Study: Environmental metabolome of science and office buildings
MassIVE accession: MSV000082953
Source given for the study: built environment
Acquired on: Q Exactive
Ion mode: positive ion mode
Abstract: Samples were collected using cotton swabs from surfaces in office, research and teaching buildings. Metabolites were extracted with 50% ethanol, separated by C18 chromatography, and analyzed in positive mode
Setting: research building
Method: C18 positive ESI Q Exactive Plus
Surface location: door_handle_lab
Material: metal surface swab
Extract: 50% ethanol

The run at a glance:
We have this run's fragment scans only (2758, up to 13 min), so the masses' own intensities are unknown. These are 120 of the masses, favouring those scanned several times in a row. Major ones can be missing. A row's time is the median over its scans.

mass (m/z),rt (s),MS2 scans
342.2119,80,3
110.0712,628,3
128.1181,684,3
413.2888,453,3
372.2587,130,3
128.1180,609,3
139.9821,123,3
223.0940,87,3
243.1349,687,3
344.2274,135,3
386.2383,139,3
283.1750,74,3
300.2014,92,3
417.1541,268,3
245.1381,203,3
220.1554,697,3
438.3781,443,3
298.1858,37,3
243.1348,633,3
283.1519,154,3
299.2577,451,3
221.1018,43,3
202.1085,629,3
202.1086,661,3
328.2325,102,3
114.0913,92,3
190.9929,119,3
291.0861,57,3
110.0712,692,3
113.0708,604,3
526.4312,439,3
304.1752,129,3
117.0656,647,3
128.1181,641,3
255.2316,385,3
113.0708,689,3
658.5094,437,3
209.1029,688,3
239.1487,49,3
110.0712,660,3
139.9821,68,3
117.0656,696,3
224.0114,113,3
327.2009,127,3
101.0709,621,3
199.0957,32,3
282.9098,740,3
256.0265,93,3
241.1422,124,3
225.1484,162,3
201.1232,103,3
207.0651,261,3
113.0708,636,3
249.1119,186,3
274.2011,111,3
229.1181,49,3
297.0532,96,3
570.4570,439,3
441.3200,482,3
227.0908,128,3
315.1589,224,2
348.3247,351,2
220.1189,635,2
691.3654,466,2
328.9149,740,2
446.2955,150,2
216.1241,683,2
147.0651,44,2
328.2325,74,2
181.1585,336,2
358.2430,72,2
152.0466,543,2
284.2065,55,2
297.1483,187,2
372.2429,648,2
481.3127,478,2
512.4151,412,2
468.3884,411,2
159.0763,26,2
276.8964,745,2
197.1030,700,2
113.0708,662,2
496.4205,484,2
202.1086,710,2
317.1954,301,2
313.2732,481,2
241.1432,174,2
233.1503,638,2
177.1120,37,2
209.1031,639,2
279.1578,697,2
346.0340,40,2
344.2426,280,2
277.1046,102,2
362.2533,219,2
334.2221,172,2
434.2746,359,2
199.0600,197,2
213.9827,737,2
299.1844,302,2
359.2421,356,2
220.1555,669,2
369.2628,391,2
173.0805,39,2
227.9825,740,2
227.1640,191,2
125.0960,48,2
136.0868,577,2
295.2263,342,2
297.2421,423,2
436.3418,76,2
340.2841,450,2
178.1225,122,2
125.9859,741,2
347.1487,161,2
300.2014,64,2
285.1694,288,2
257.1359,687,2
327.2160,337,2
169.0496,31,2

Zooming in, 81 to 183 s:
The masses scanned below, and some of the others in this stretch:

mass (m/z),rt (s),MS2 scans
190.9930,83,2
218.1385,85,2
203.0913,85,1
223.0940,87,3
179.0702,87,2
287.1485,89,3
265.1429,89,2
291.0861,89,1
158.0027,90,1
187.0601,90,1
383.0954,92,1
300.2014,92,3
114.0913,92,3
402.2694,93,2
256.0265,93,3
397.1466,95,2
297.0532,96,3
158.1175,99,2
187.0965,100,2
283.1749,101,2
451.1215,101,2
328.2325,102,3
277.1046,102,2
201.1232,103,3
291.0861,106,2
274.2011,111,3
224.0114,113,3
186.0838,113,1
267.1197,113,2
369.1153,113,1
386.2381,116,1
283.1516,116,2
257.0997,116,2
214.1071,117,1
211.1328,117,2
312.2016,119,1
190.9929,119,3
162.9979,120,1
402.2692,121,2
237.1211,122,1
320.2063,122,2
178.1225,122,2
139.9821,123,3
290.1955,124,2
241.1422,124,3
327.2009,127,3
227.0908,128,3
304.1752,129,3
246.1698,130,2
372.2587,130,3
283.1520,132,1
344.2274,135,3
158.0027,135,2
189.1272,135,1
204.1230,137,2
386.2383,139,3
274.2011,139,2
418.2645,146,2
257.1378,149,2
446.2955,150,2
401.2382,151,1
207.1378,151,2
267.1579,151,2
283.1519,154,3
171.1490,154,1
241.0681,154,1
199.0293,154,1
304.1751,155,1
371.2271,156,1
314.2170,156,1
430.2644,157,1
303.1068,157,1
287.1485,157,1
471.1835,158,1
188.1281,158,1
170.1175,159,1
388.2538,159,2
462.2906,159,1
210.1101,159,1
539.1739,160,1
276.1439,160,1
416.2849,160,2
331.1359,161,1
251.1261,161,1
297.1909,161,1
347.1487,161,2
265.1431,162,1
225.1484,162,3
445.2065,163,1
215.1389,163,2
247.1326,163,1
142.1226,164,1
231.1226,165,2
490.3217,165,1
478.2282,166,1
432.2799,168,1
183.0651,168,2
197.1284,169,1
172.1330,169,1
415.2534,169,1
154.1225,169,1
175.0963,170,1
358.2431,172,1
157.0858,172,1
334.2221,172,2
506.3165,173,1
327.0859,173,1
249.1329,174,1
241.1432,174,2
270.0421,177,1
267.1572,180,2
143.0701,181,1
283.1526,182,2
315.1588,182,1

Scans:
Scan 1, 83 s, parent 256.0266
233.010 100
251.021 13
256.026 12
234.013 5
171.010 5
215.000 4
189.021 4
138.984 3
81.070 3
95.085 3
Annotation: Likely iron adduct ion: FeC9H14NO4+. (p = 0.76)

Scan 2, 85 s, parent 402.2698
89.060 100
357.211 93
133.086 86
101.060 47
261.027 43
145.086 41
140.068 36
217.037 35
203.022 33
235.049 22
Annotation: Ion formula probably C17H40NO9+. (p = 0.51).
Peaks:
- 89.060 C4H9O2+
- 101.060 C5H9O2+
- 133.086 C6H13O3+
- 145.086 C7H13O3+
- 357.211 C15H33O9+

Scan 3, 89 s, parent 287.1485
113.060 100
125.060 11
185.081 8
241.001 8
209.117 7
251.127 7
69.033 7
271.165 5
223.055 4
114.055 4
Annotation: Tentatively C=C(C)C(=O)OCCOCCOCCOC(=O)C(=C)C (C14H22O6, [M+H]+). (p = 0.54).
Peaks:
- 69.033 C4H5O+
- 113.060 C6H9O2+
- 125.060 C7H9O2+
- 185.081 C9H13O4+
- 209.117 C12H17O3+
- 251.127 C14H19O4+
Structure candidates for C14H22O6 [M+H]+, most likely first:
- C=C(C)C(=O)OCCOCCOCCOC(=O)C(=C)C (54%)
- something else (46%)

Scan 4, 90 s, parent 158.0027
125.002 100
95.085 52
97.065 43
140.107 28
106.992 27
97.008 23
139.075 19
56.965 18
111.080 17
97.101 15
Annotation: No annotation.

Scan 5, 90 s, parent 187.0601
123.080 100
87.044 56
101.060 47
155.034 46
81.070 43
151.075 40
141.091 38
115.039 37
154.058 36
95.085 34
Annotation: Composition C8H11O5+; not identified further. (p = 0.99).
Peaks:
- 81.070 C6H9+
- 87.044 C4H7O2+
- 101.060 C5H9O2+
- 115.039 C5H7O3+
- 155.034 C7H7O4+

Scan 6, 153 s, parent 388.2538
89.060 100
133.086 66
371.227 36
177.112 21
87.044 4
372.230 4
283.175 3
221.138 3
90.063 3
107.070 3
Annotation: C16H34O9, seen as [M+NH4]+; assigned to Octaethylene glycol, OCCOCCOCCOCCOCCOCCOCCOCCO. (p = 0.91). Class: Organooxygen compounds.
Peaks:
- 87.044 C4H7O2+
- 89.060 C4H9O2+
- 133.086 C6H13O3+
- 177.112 C8H17O4+
- 371.227 C16H35O9+
Structure candidates for C16H34O9 [M+NH4]+, most likely first:
- Octaethylene glycol, OCCOCCOCCOCCOCCOCCOCCOCCO (91%)
- something else (9%)

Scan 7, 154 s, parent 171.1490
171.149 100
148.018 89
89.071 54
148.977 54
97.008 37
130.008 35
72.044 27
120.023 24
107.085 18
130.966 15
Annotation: Ion formula probably C9H19N2O+. A better scan would help confirm this. Much of the strong signal is not assigned to this ion.

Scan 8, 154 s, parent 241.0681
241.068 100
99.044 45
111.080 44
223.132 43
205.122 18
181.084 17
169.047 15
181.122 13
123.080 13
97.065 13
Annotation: Ion formula probably C9H14NaO6+. This spectrum alone may not be enough to confirm it. (p = 0.74).
Peaks:
- 97.065 C6H9O+
- 99.044 C5H7O2+
- 111.080 C7H11O+
- 123.080 C8H11O+
- 169.047 C6H10NaO4+
- 241.068 precursor

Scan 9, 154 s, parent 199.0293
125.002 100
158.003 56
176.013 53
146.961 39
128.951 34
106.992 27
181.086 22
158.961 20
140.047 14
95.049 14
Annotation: Unassigned.

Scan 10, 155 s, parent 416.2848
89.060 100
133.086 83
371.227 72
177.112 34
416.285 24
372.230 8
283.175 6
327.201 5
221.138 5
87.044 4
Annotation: Ion C18H42NO9+, likely [M+NH4]+ of C18H38O9; structure open. (p = 0.84).
Peaks:
- 87.044 C4H7O2+
- 89.060 C4H9O2+
- 133.086 C6H13O3+
- 177.112 C8H17O4+
- 221.138 C10H21O5+
- 283.175 C12H27O7+
- 327.201 C14H31O8+
- 371.227 C16H35O9+
- 416.285 precursor
Structure candidates for C18H38O9 [M+NH4]+, most likely first:
- 3,6,9,12,15,18,21,24-octaoxahexacosan-1-ol, CCOCCOCCOCCOCCOCCOCCOCCOCCO (41%)
- something else (59%)

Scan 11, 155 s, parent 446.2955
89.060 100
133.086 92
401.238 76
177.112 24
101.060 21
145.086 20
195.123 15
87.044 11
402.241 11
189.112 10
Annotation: Ion C19H44NO10+, likely [M+NH4]+ of C19H40O10; structure open. (p = 0.97).
Peaks:
- 87.044 C4H7O2+
- 89.060 C4H9O2+
- 101.060 C5H9O2+
- 133.086 C6H13O3+
- 145.086 C7H13O3+
- 177.112 C8H17O4+
- 189.112 C9H17O4+
- 195.123 C8H19O5+
- 401.238 C17H37O10+

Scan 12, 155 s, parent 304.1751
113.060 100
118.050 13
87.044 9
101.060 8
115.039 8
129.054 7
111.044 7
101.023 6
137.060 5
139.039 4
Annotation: Tentatively C=C(C)C(=O)OCCOCCOCCOC(=O)C(=C)C (C14H22O6, [M+NH4]+). (p = 0.60).
Peaks:
- 87.044 C4H7O2+
- 101.023 C4H5O3+
- 101.060 C5H9O2+
- 111.044 C6H7O2+
- 113.060 C6H9O2+
- 115.039 C5H7O3+
- 129.054 C6H9O3+
- 137.060 C8H9O2+
- 139.039 C7H7O3+
Structure candidates for C14H22O6 [M+NH4]+, most likely first:
- C=C(C)C(=O)OCCOCCOCCOC(=O)C(=C)C (60%)
- 9,10-dihydro-(6R,11R,12R,14R)-colletodiol, CC1CC(O)C(O)CCC(=O)OC(C)CC=CC(=O)O1 (3%)
- 8-[2-(2-methylprop-2-enoyloxy)ethoxy]-8-oxooctanoic acid, C=C(C)C(=O)OCCOC(=O)CCCCCCC(=O)O (3%)
- something else (34%)

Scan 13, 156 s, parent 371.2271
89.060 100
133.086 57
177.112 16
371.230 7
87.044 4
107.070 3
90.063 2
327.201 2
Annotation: Elutes with scan 6, and the two masses fit one molecule, C16H34O9, as [M+NH4]+ there and [M+H]+ here. So this ion is probably C16H35O9+.
Peaks:
- 87.044 C4H7O2+
- 89.060 C4H9O2+
- 133.086 C6H13O3+
- 177.112 C8H17O4+
- 371.230 precursor

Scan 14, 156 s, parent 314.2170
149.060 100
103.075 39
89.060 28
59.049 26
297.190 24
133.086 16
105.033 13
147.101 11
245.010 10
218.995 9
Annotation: Likely hexaethylene glycol monomethyl ether, COCCOCCOCCOCCOCCOCCO (C13H28O7, [M+NH4]+). (p = 0.71). Class: Organooxygen compounds.
Peaks:
- 59.049 C3H7O+
- 89.060 C4H9O2+
- 103.075 C5H11O2+
- 105.033 C7H5O+
- 133.086 C6H13O3+
- 147.101 C7H15O3+
- 149.060 C9H9O2+
- 297.190 C13H29O7+
Structure candidates for C13H28O7 [M+NH4]+, most likely first:
- hexaethylene glycol monomethyl ether, COCCOCCOCCOCCOCCOCCO (71%)
- something else (29%)

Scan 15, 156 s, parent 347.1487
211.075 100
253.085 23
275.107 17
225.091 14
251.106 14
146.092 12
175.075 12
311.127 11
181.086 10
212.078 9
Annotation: Tentatively Oc1ccc2cc1-c1cc(ccc1O)CC(O)C(O)CC(O)C(O)C2 or a related isomer (C19H22O6, [M+H]+). (p = 0.51).
Peaks:
- 175.075 C11H11O2+
- 181.086 C10H13O3+
- 211.075 C14H11O2+
- 225.091 C15H13O2+
- 251.106 C17H15O2+
- 253.085 C16H13O3+
- 275.107 C19H15O2+
- 311.127 C19H19O4+
Structure candidates for C19H22O6 [M+H]+, most likely first:
- Oc1ccc2cc1-c1cc(ccc1O)CC(O)C(O)CC(O)C(O)C2 (35%)
- Oc1ccc2cc1-c1cc(ccc1O)CC(O)C(O)C(O)CC(O)C2 (8%)
- something else (57%)

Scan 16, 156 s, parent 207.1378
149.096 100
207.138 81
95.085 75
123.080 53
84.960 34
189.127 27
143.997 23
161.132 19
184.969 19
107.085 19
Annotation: Composition C13H19O2+; not identified further. (p = 0.98).
Peaks:
- 95.085 C7H11+
- 107.085 C8H11+
- 123.080 C8H11O+
- 149.096 C10H13O+
- 161.132 C12H17+
- 189.127 C13H17O+
- 207.138 precursor

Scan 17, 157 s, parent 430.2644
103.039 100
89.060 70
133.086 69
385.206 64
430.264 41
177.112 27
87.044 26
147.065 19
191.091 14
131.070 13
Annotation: Ion C18H40NO10+, likely [M+NH4]+ of C18H36O10; structure open. (p = 0.93).
Peaks:
- 87.044 C4H7O2+
- 89.060 C4H9O2+
- 103.039 C4H7O3+
- 131.070 C6H11O3+
- 133.086 C6H13O3+
- 147.065 C6H11O4+
- 177.112 C8H17O4+
- 191.091 C8H15O5+
- 385.206 C16H33O10+
- 430.264 precursor
Structure candidates for C18H36O10 [M+NH4]+, most likely first:
- CCOC(=O)COCCOCCOCCOCCOCCOCCOCCO (35%)
- COC(=O)CCOCCOCCOCCOCCOCCOCCOCCO (13%)
- something else (52%)

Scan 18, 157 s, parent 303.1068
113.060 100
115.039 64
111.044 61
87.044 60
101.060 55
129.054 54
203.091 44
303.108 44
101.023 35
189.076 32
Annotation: Composition C13H19O8+; not identified further. (p = 0.97).
Peaks:
- 87.044 C4H7O2+
- 101.023 C4H5O3+
- 101.060 C5H9O2+
- 111.044 C6H7O2+
- 113.060 C6H9O2+
- 115.039 C5H7O3+
- 129.054 C6H9O3+
- 189.076 C8H13O5+
- 203.091 C9H15O5+
- 303.108 precursor

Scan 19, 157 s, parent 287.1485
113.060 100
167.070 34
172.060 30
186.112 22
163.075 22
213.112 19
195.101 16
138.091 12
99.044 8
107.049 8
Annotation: Ion C14H23O6+, likely [M+H]+ of C14H22O6; structure open. A better scan would help confirm this. (p = 0.78).
Peaks:
- 99.044 C5H7O2+
- 107.049 C7H7O+
- 113.060 C6H9O2+
- 167.070 C9H11O3+
- 195.101 C11H15O3+
- 213.112 C11H17O4+
Structure candidates for C14H22O6 [M+H]+, most likely first:
- C=C(C)C(=O)OCCOCCOCCOC(=O)C(=C)C (38%)
- something else (62%)

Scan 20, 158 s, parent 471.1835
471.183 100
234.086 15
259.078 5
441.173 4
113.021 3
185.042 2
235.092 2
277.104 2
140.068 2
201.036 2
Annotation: Ion C20H32NaO11+, likely [M+Na]+ of C20H32O11; structure open. (p = 0.98). Class: Benzene and substituted derivatives.
Peaks:
- 113.021 C3H6NaO3+
- 185.042 C6H10NaO5+
- 201.036 C6H10NaO6+
- 234.086 C11H15NaO4+•
- 259.078 C9H16NaO7+
- 277.104 C13H18NaO5+
- 441.173 C19H30NaO10+
- 471.183 precursor
Structure candidates for C20H32O11 [M+Na]+, most likely first:
- COc1cc(CCCO)cc(OC)c1OC(CO)COC1OC(CO)C(O)C(O)C1O (in silico) (19%)
- COc1cc(OC(CO)COC2OC(CO)C(O)C(O)C2O)c(OC)cc1CCCO (13%)
- something else (68%)

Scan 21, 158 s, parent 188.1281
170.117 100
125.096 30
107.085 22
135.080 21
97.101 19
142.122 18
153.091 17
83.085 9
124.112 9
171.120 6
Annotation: Tentatively 9-amino-9-oxononanoic acid, NC(=O)CCCCCCCC(=O)O (C9H17NO3, [M+H]+). (p = 0.52). Class: Fatty Acyls.
Peaks:
- 83.085 C6H11+
- 97.101 C7H13+
- 107.085 C8H11+
- 124.112 C8H14N+
- 125.096 C8H13O+
- 135.080 C9H11O+
- 142.122 C8H16NO+
- 153.091 C9H13O2+
- 170.117 C9H16NO2+
Structure candidates for C9H17NO3 [M+H]+, most likely first:
- 9-amino-9-oxononanoic acid, NC(=O)CCCCCCCC(=O)O (52%)
- 8-amino-7-oxononanoic acid, CC(N)C(=O)CCCCCC(=O)O (7%)
- 8-amino-2-methyl-8-oxooctanoic acid, CC(CCCCCC(N)=O)C(=O)O (5%)
- something else (36%)

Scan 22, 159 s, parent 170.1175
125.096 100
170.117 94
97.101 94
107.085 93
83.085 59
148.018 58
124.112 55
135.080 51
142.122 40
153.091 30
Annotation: Appears at about the same time as scan 21, and the two masses fit one molecule, C9H17NO3, as [M+H]+ there and [M+H-H2O]+ here. That would make the ion C9H16NO2+.
Peaks:
- 83.085 C6H11+
- 97.101 C7H13+
- 107.085 C8H11+
- 124.112 C8H14N+
- 125.096 C8H13O+
- 135.080 C9H11O+
- 142.122 C8H16NO+
- 153.091 C9H13O2+
- 170.117 precursor

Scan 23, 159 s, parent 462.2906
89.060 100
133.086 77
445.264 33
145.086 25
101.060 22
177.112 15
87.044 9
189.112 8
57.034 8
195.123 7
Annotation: Ion C19H44NO11+, likely [M+NH4]+ of C19H40O11; structure open. (p = 0.96).
Peaks:
- 57.034 C3H5O+
- 87.044 C4H7O2+
- 89.060 C4H9O2+
- 101.060 C5H9O2+
- 133.086 C6H13O3+
- 145.086 C7H13O3+
- 177.112 C8H17O4+
- 189.112 C9H17O4+
- 195.123 C8H19O5+
- 445.264 C19H41O11+
Structure candidates for C19H40O11 [M+NH4]+, most likely first:
- OCCOCCOCCOCCOCCOCCOCCOCCOCC(O)CO (in silico) (8%)
- OCCOCCOCCOCCOCCOCCOCCOCCOCCOCO (3%)
- something else (89%)

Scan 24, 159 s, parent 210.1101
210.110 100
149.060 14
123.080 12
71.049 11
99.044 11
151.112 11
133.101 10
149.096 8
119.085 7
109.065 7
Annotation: Appears at about the same time as scan 21, and the two masses fit one molecule, C9H17NO3, as [M+H]+ there and [M+Na]+ here. So this ion is probably C9H17NNaO3+.
Peaks:
- 71.049 C4H7O+
- 99.044 C5H7O2+
- 109.065 C7H9O+
- 119.085 C9H11+
- 123.080 C8H11O+
- 210.110 precursor

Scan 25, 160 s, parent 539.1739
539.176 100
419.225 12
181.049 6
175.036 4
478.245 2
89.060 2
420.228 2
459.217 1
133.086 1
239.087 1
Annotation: Fragments with one fitting formula: 133.086 C6H13O3+, 89.060 C4H9O2+.

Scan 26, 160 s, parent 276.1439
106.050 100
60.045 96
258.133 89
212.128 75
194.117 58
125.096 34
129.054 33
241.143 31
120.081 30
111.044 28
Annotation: Ion C12H22NO6+, likely [M+H]+ of C12H21NO6; structure open. (p = 0.99).
Peaks:
- 60.045 C2H6NO+
- 106.050 C3H8NO3+
- 111.044 C6H7O2+
- 120.081 C8H10N+
- 125.096 C8H13O+
- 129.054 C6H9O3+
- 194.117 C11H16NO2+
- 212.128 C11H18NO3+
- 258.133 C12H20NO5+
Structure candidates for C12H21NO6 [M+H]+, most likely first:
- O=C(O)CCCCCCCC(=O)NC(CO)C(=O)O (in silico) (19%)
- something else (81%)

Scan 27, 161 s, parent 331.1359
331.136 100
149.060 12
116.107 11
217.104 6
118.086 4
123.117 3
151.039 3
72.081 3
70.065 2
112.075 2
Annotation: Fragments with one fitting formula: 123.117 C9H15+, 118.086 C5H12NO2+, 116.107 C6H14NO+, 112.075 C6H10NO+, 72.081 C4H10N+, 70.065 C4H8N+. Commonly read as 70.065 (proline immonium), though other structures fit.

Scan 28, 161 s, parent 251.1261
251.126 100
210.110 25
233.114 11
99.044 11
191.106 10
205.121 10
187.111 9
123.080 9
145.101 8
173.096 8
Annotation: Ion C12H20NaO4+, likely [M+Na]+ of C12H20O4; structure open. (p = 0.79).
Peaks:
- 99.044 C5H7O2+
- 123.080 C8H11O+
- 145.101 C11H13+
- 173.096 C12H13O+
- 191.106 C12H15O2+
- 233.114 C12H18NaO3+
- 251.126 precursor

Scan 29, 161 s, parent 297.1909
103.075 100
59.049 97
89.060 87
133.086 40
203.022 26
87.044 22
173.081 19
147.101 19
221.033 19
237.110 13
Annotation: Tentatively hexaethylene glycol monomethyl ether, COCCOCCOCCOCCOCCOCCO (C13H28O7, [M+H]+). (p = 0.66). Class: Organooxygen compounds.
Peaks:
- 59.049 C3H7O+
- 87.044 C4H7O2+
- 89.060 C4H9O2+
- 103.075 C5H11O2+
- 133.086 C6H13O3+
- 147.101 C7H15O3+
Structure candidates for C13H28O7 [M+H]+, most likely first:
- hexaethylene glycol monomethyl ether, COCCOCCOCCOCCOCCOCCO (66%)
- something else (34%)

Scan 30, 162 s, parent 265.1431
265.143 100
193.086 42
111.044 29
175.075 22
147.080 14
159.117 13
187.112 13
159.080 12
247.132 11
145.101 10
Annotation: Composition C15H21O4+; not identified further. (p = 1.00).
Peaks:
- 111.044 C6H7O2+
- 145.101 C11H13+
- 147.080 C10H11O+
- 159.080 C11H11O+
- 159.117 C12H15+
- 175.075 C11H11O2+
- 187.112 C13H15O+
- 193.086 C11H13O3+
- 247.132 C15H19O3+
- 265.143 precursor

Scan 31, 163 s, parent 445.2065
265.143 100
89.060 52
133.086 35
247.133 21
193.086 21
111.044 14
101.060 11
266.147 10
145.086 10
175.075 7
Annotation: C21H32O10, [M+H]+: C1(O)C(O)C(CO)OC(OC2CC3(C)COC(C)(C2)C3(O)C=CC(C)=CC(=O)O)C1O or an isomer (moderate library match).
Peaks:
- 111.044 C6H7O2+
- 175.075 C11H11O2+
- 193.086 C11H13O3+
- 247.133 C15H19O3+
- 265.143 C15H21O4+

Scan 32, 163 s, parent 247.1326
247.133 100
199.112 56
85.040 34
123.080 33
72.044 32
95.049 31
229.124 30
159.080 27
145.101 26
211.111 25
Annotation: Composition C15H19O3+; not identified further. (p = 1.00).
Peaks:
- 95.049 C6H7O+
- 123.080 C8H11O+
- 145.101 C11H13+
- 159.080 C11H11O+
- 199.112 C14H15O+
- 211.111 C15H15O+
- 247.133 precursor

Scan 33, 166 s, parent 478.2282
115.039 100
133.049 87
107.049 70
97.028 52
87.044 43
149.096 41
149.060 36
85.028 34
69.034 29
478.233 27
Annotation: C21H32O11, [M+NH4]+, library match (level 2). SMILES CC(CCc1ccc(O)cc1)OC1OC(COC2OCC(O)(CO)C2O)C(O)C(O)C1O A positional isomer or stereoisomer could give the same spectrum. Belongs to Fatty Acyls.
Peaks:
- 69.034 C4H5O+
- 85.028 C4H5O2+
- 87.044 C4H7O2+
- 97.028 C5H5O2+
- 107.049 C7H7O+
- 115.039 C5H7O3+
- 133.049 C5H9O4+
- 149.060 C9H9O2+
- 149.096 C10H13O+
- 478.233 precursor

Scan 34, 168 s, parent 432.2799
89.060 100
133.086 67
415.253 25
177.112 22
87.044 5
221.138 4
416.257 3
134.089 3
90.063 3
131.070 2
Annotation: Likely Nonaethylene glycol, OCCOCCOCCOCCOCCOCCOCCOCCOCCO (C18H38O10, [M+NH4]+). (p = 0.88). Class: Organooxygen compounds.
Peaks:
- 87.044 C4H7O2+
- 89.060 C4H9O2+
- 133.086 C6H13O3+
- 177.112 C8H17O4+
- 415.253 C18H39O10+
Structure candidates for C18H38O10 [M+NH4]+, most likely first:
- Nonaethylene glycol, OCCOCCOCCOCCOCCOCCOCCOCCOCCO (88%)
- something else (12%)

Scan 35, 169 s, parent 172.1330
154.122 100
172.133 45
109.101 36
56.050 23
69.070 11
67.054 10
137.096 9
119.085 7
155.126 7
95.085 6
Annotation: Composition C9H18NO2+; not identified further. (p = 1.00).
Peaks:
- 56.050 C3H6N+
- 67.054 C5H7+
- 69.070 C5H9+
- 95.085 C7H11+
- 109.101 C8H13+
- 119.085 C9H11+
- 137.096 C9H13O+
- 154.122 C9H16NO+
- 172.133 precursor

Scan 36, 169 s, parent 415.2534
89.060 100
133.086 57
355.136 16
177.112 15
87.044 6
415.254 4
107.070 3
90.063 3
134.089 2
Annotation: Comes out with scan 34, and the two masses fit one molecule, C18H38O10, as [M+NH4]+ there and [M+H]+ here. Formula C18H38O10, ion [M+H]+. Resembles Nonaethylene glycol (OCCOCCOCCOCCOCCOCCOCCOCCOCCO) but not peak for peak; possibly an isomer. Compound class: Organic oxygen compounds / Organooxygen compounds.
Peaks:
- 87.044 C4H7O2+
- 89.060 C4H9O2+
- 107.070 C4H11O3+
- 133.086 C6H13O3+
- 177.112 C8H17O4+
- 415.254 precursor

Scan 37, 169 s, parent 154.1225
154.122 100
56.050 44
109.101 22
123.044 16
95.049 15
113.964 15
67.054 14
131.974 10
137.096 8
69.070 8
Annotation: Composition C9H16NO+; not identified further. (p = 1.00).
Peaks:
- 56.050 C3H6N+
- 67.054 C5H7+
- 69.070 C5H9+
- 95.049 C6H7O+
- 109.101 C8H13+
- 137.096 C9H13O+
- 154.122 precursor

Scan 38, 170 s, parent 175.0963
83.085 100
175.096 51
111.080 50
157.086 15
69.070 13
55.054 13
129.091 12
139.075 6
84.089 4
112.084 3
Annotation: Composition C8H15O4+; not identified further. (p = 1.00). Class: Fatty Acyls. Possibly formed in the source.
Peaks:
- 55.054 C4H7+
- 69.070 C5H9+
- 83.085 C6H11+
- 111.080 C7H11O+
- 129.091 C7H13O2+
- 139.075 C8H11O2+
- 157.086 C8H13O3+
- 175.096 precursor

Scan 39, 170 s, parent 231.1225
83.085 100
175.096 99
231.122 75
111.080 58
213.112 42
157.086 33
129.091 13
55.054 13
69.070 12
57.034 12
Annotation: Composition C11H19O5+; not identified further. (p = 0.99).
Peaks:
- 55.054 C4H7+
- 57.034 C3H5O+
- 69.070 C5H9+
- 83.085 C6H11+
- 111.080 C7H11O+
- 129.091 C7H13O2+
- 157.086 C8H13O3+
- 175.096 C8H15O4+
- 213.112 C11H17O4+
- 231.122 precursor

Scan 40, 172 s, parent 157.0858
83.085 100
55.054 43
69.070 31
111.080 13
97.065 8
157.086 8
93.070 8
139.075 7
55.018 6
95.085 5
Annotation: Composition C8H13O3+; not identified further. Possibly formed in the source. (p = 1.00).
Peaks:
- 55.018 C3H3O+
- 55.054 C4H7+
- 69.070 C5H9+
- 83.085 C6H11+
- 93.070 C7H9+
- 95.085 C7H11+
- 97.065 C6H9O+
- 111.080 C7H11O+
- 139.075 C8H11O2+
- 157.086 precursor

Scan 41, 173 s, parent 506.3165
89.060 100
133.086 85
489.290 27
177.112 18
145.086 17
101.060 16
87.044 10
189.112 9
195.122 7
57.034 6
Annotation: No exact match. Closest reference: dodecaethylene glycol, OCCOCCOCCOCCOCCOCCOCCOCCOCCOCCOCCOCCO ([M+NH4]+ 564.3590), shifted by -58.0419 (-C3H6O). So [M+NH4]+ of C21H44O12. Treat the relationship as a lead only.
Peaks:
- 87.044 C4H7O2+
- 89.060 C4H9O2+
- 133.086 C6H13O3+
- 177.112 C8H17O4+
- 489.290 C21H45O12+

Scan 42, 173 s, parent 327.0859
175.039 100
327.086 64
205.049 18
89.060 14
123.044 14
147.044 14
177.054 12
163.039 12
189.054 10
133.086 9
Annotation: Composition C18H15O6+; not identified further. (p = 1.00). Class: Flavonoids.
Peaks:
- 123.044 C7H7O2+
- 147.044 C9H7O2+
- 163.039 C9H7O3+
- 175.039 C10H7O3+
- 177.054 C10H9O3+
- 189.054 C11H9O3+
- 205.049 C11H9O4+
- 327.086 precursor

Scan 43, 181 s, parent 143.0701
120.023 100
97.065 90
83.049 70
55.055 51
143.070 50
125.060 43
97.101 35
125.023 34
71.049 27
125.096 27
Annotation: Composition C7H11O3+; not identified further. (p = 0.99).
Peaks:
- 55.055 C4H7+
- 71.049 C4H7O+
- 83.049 C5H7O+
- 97.065 C6H9O+
- 125.060 C7H9O2+
- 143.070 precursor

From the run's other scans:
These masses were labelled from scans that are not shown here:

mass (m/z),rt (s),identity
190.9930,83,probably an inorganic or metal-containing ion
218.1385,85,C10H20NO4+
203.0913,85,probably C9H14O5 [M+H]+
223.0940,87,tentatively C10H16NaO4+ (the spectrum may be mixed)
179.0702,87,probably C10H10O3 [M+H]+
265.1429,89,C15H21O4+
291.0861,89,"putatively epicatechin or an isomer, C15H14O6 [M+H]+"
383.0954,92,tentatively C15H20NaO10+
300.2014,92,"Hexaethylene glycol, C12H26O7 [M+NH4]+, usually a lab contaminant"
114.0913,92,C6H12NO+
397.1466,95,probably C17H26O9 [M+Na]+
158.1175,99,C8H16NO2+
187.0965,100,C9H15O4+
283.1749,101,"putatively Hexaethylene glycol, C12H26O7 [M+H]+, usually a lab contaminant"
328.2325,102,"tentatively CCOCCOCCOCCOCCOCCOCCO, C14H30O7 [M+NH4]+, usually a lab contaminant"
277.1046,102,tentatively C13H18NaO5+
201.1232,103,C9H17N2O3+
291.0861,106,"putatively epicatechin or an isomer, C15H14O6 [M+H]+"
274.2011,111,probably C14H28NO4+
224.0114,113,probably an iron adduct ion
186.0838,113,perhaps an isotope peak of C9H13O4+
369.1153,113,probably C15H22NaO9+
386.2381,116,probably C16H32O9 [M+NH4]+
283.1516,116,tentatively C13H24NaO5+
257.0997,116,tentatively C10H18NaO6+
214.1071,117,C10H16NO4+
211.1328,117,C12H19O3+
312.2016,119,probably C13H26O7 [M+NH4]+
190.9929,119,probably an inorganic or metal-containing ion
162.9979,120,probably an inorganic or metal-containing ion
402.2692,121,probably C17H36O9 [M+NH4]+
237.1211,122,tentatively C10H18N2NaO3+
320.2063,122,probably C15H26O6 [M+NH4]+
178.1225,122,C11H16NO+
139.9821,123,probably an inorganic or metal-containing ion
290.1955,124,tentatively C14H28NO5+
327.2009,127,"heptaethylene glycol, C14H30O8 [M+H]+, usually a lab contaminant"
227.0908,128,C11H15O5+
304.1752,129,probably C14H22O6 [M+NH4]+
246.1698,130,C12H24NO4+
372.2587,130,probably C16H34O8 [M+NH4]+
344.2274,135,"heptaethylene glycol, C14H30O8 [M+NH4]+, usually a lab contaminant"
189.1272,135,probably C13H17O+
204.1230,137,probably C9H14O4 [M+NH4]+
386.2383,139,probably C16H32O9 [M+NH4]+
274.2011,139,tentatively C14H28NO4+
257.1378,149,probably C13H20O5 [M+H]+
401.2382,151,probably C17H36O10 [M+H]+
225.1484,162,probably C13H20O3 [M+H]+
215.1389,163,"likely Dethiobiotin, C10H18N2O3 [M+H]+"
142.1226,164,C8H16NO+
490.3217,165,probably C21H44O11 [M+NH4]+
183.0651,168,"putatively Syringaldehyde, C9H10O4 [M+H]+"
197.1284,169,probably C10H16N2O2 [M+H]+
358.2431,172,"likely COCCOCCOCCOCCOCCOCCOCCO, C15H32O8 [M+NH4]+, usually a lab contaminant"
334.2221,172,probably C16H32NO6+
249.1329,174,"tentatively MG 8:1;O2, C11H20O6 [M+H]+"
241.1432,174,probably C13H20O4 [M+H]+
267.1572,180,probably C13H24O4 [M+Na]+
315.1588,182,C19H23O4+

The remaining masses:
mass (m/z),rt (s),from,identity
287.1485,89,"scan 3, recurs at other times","tentatively C=C(C)C(=O)OCCOCCOCCOC(=O)C(=C)C, C14H22O6 [M+H]+, usually a lab contaminant (perhaps background, or a peak's tail)"
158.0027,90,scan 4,no label
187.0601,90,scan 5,C8H11O5+
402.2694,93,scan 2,tentatively C17H40NO9+
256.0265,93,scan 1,probably an iron adduct ion
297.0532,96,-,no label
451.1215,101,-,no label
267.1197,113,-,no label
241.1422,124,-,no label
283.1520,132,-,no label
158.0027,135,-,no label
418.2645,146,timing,probably [M+NH4]+ of the molecule that gives 401.2382 (C17H36O10)
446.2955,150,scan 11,probably C19H40O10 [M+NH4]+
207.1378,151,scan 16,C13H19O2+
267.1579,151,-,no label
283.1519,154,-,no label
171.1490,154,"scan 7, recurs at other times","tentatively C9H19N2O+ (the spectrum may be mixed) (perhaps background, or a peak's tail)"
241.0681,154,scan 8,tentatively C9H14NaO6+
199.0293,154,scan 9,no label
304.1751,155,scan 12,"tentatively C=C(C)C(=O)OCCOCCOCCOC(=O)C(=C)C, C14H22O6 [M+NH4]+, usually a lab contaminant"
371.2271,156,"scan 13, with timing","probably [M+H]+ of the molecule that gives 388.2538 (Octaethylene glycol), usually a lab contaminant"
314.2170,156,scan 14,"likely hexaethylene glycol monomethyl ether, C13H28O7 [M+NH4]+, usually a lab contaminant"
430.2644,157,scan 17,probably C18H36O10 [M+NH4]+
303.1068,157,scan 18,C13H19O8+
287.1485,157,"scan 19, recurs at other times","probably C14H22O6 [M+H]+ (perhaps background, or a peak's tail)"
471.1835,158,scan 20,probably C20H32O11 [M+Na]+
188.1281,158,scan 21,"tentatively 9-amino-9-oxononanoic acid, C9H17NO3 [M+H]+"
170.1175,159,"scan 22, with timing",probably [M+H-H2O]+ of the molecule that gives 188.1281 (tentatively 9-amino-9-oxononanoic acid)
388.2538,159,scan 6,"Octaethylene glycol, C16H34O9 [M+NH4]+, usually a lab contaminant"
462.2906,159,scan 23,probably C19H40O11 [M+NH4]+
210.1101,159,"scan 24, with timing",probably [M+Na]+ of the molecule that gives 188.1281 (tentatively 9-amino-9-oxononanoic acid)
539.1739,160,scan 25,no label
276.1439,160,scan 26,probably C12H21NO6 [M+H]+
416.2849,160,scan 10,probably C18H38O9 [M+NH4]+
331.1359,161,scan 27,no label
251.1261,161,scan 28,probably C12H20O4 [M+Na]+
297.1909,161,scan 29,"tentatively hexaethylene glycol monomethyl ether, C13H28O7 [M+H]+, usually a lab contaminant"
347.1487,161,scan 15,"tentatively Oc1ccc2cc1-c1cc(ccc1O)CC(O)C(O)CC(O)C(O)C2 or an isomer, C19H22O6 [M+H]+"
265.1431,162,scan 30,C15H21O4+
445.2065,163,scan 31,"tentatively CC(C=CC1(O)C2(C)COC1(C)CC(OC1OC(CO)C(O)C(O)C1O)C2)=CC(=O)O or an isomer, C21H32O10 [M+H]+"
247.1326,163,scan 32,C15H19O3+
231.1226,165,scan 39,C11H19O5+
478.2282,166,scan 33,"putatively CC(CCc1ccc(O)cc1)OC1OC(COC2OCC(O)(CO)C2O)C(O)C(O)C1O or an isomer, C21H32O11 [M+NH4]+"
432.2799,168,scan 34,"likely Nonaethylene glycol, C18H38O10 [M+NH4]+, usually a lab contaminant"
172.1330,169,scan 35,C9H18NO2+
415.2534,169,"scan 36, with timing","probably [M+H]+ of the molecule that gives 432.2799 (likely Nonaethylene glycol), usually a lab contaminant"
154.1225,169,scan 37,C9H16NO+
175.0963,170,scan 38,C8H15O4+
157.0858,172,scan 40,C8H13O3+
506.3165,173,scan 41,probably C21H44O12 [M+NH4]+
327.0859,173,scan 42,C18H15O6+
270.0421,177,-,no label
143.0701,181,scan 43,C7H11O3+
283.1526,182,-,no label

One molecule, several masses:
- At 151 s, 2 masses probably come from one molecule, C17H36O10: 401.2382 [M+H]+ and 418.2645 [M+NH4]+.
- At 158 s, 3 masses probably come from one molecule, tentatively 9-amino-9-oxononanoic acid (C9H17NO3): 188.1281 [M+H]+, 210.1101 [M+Na]+ and 170.1175 [M+H-H2O]+.
- At 159 s, 2 masses probably come from one molecule, Octaethylene glycol (C16H34O9), usually a lab contaminant: 388.2538 [M+NH4]+ and 371.2271 [M+H]+.
- At 168 s, 2 masses probably come from one molecule, likely Nonaethylene glycol (C18H38O10), usually a lab contaminant: 432.2799 [M+NH4]+ and 415.2534 [M+H]+.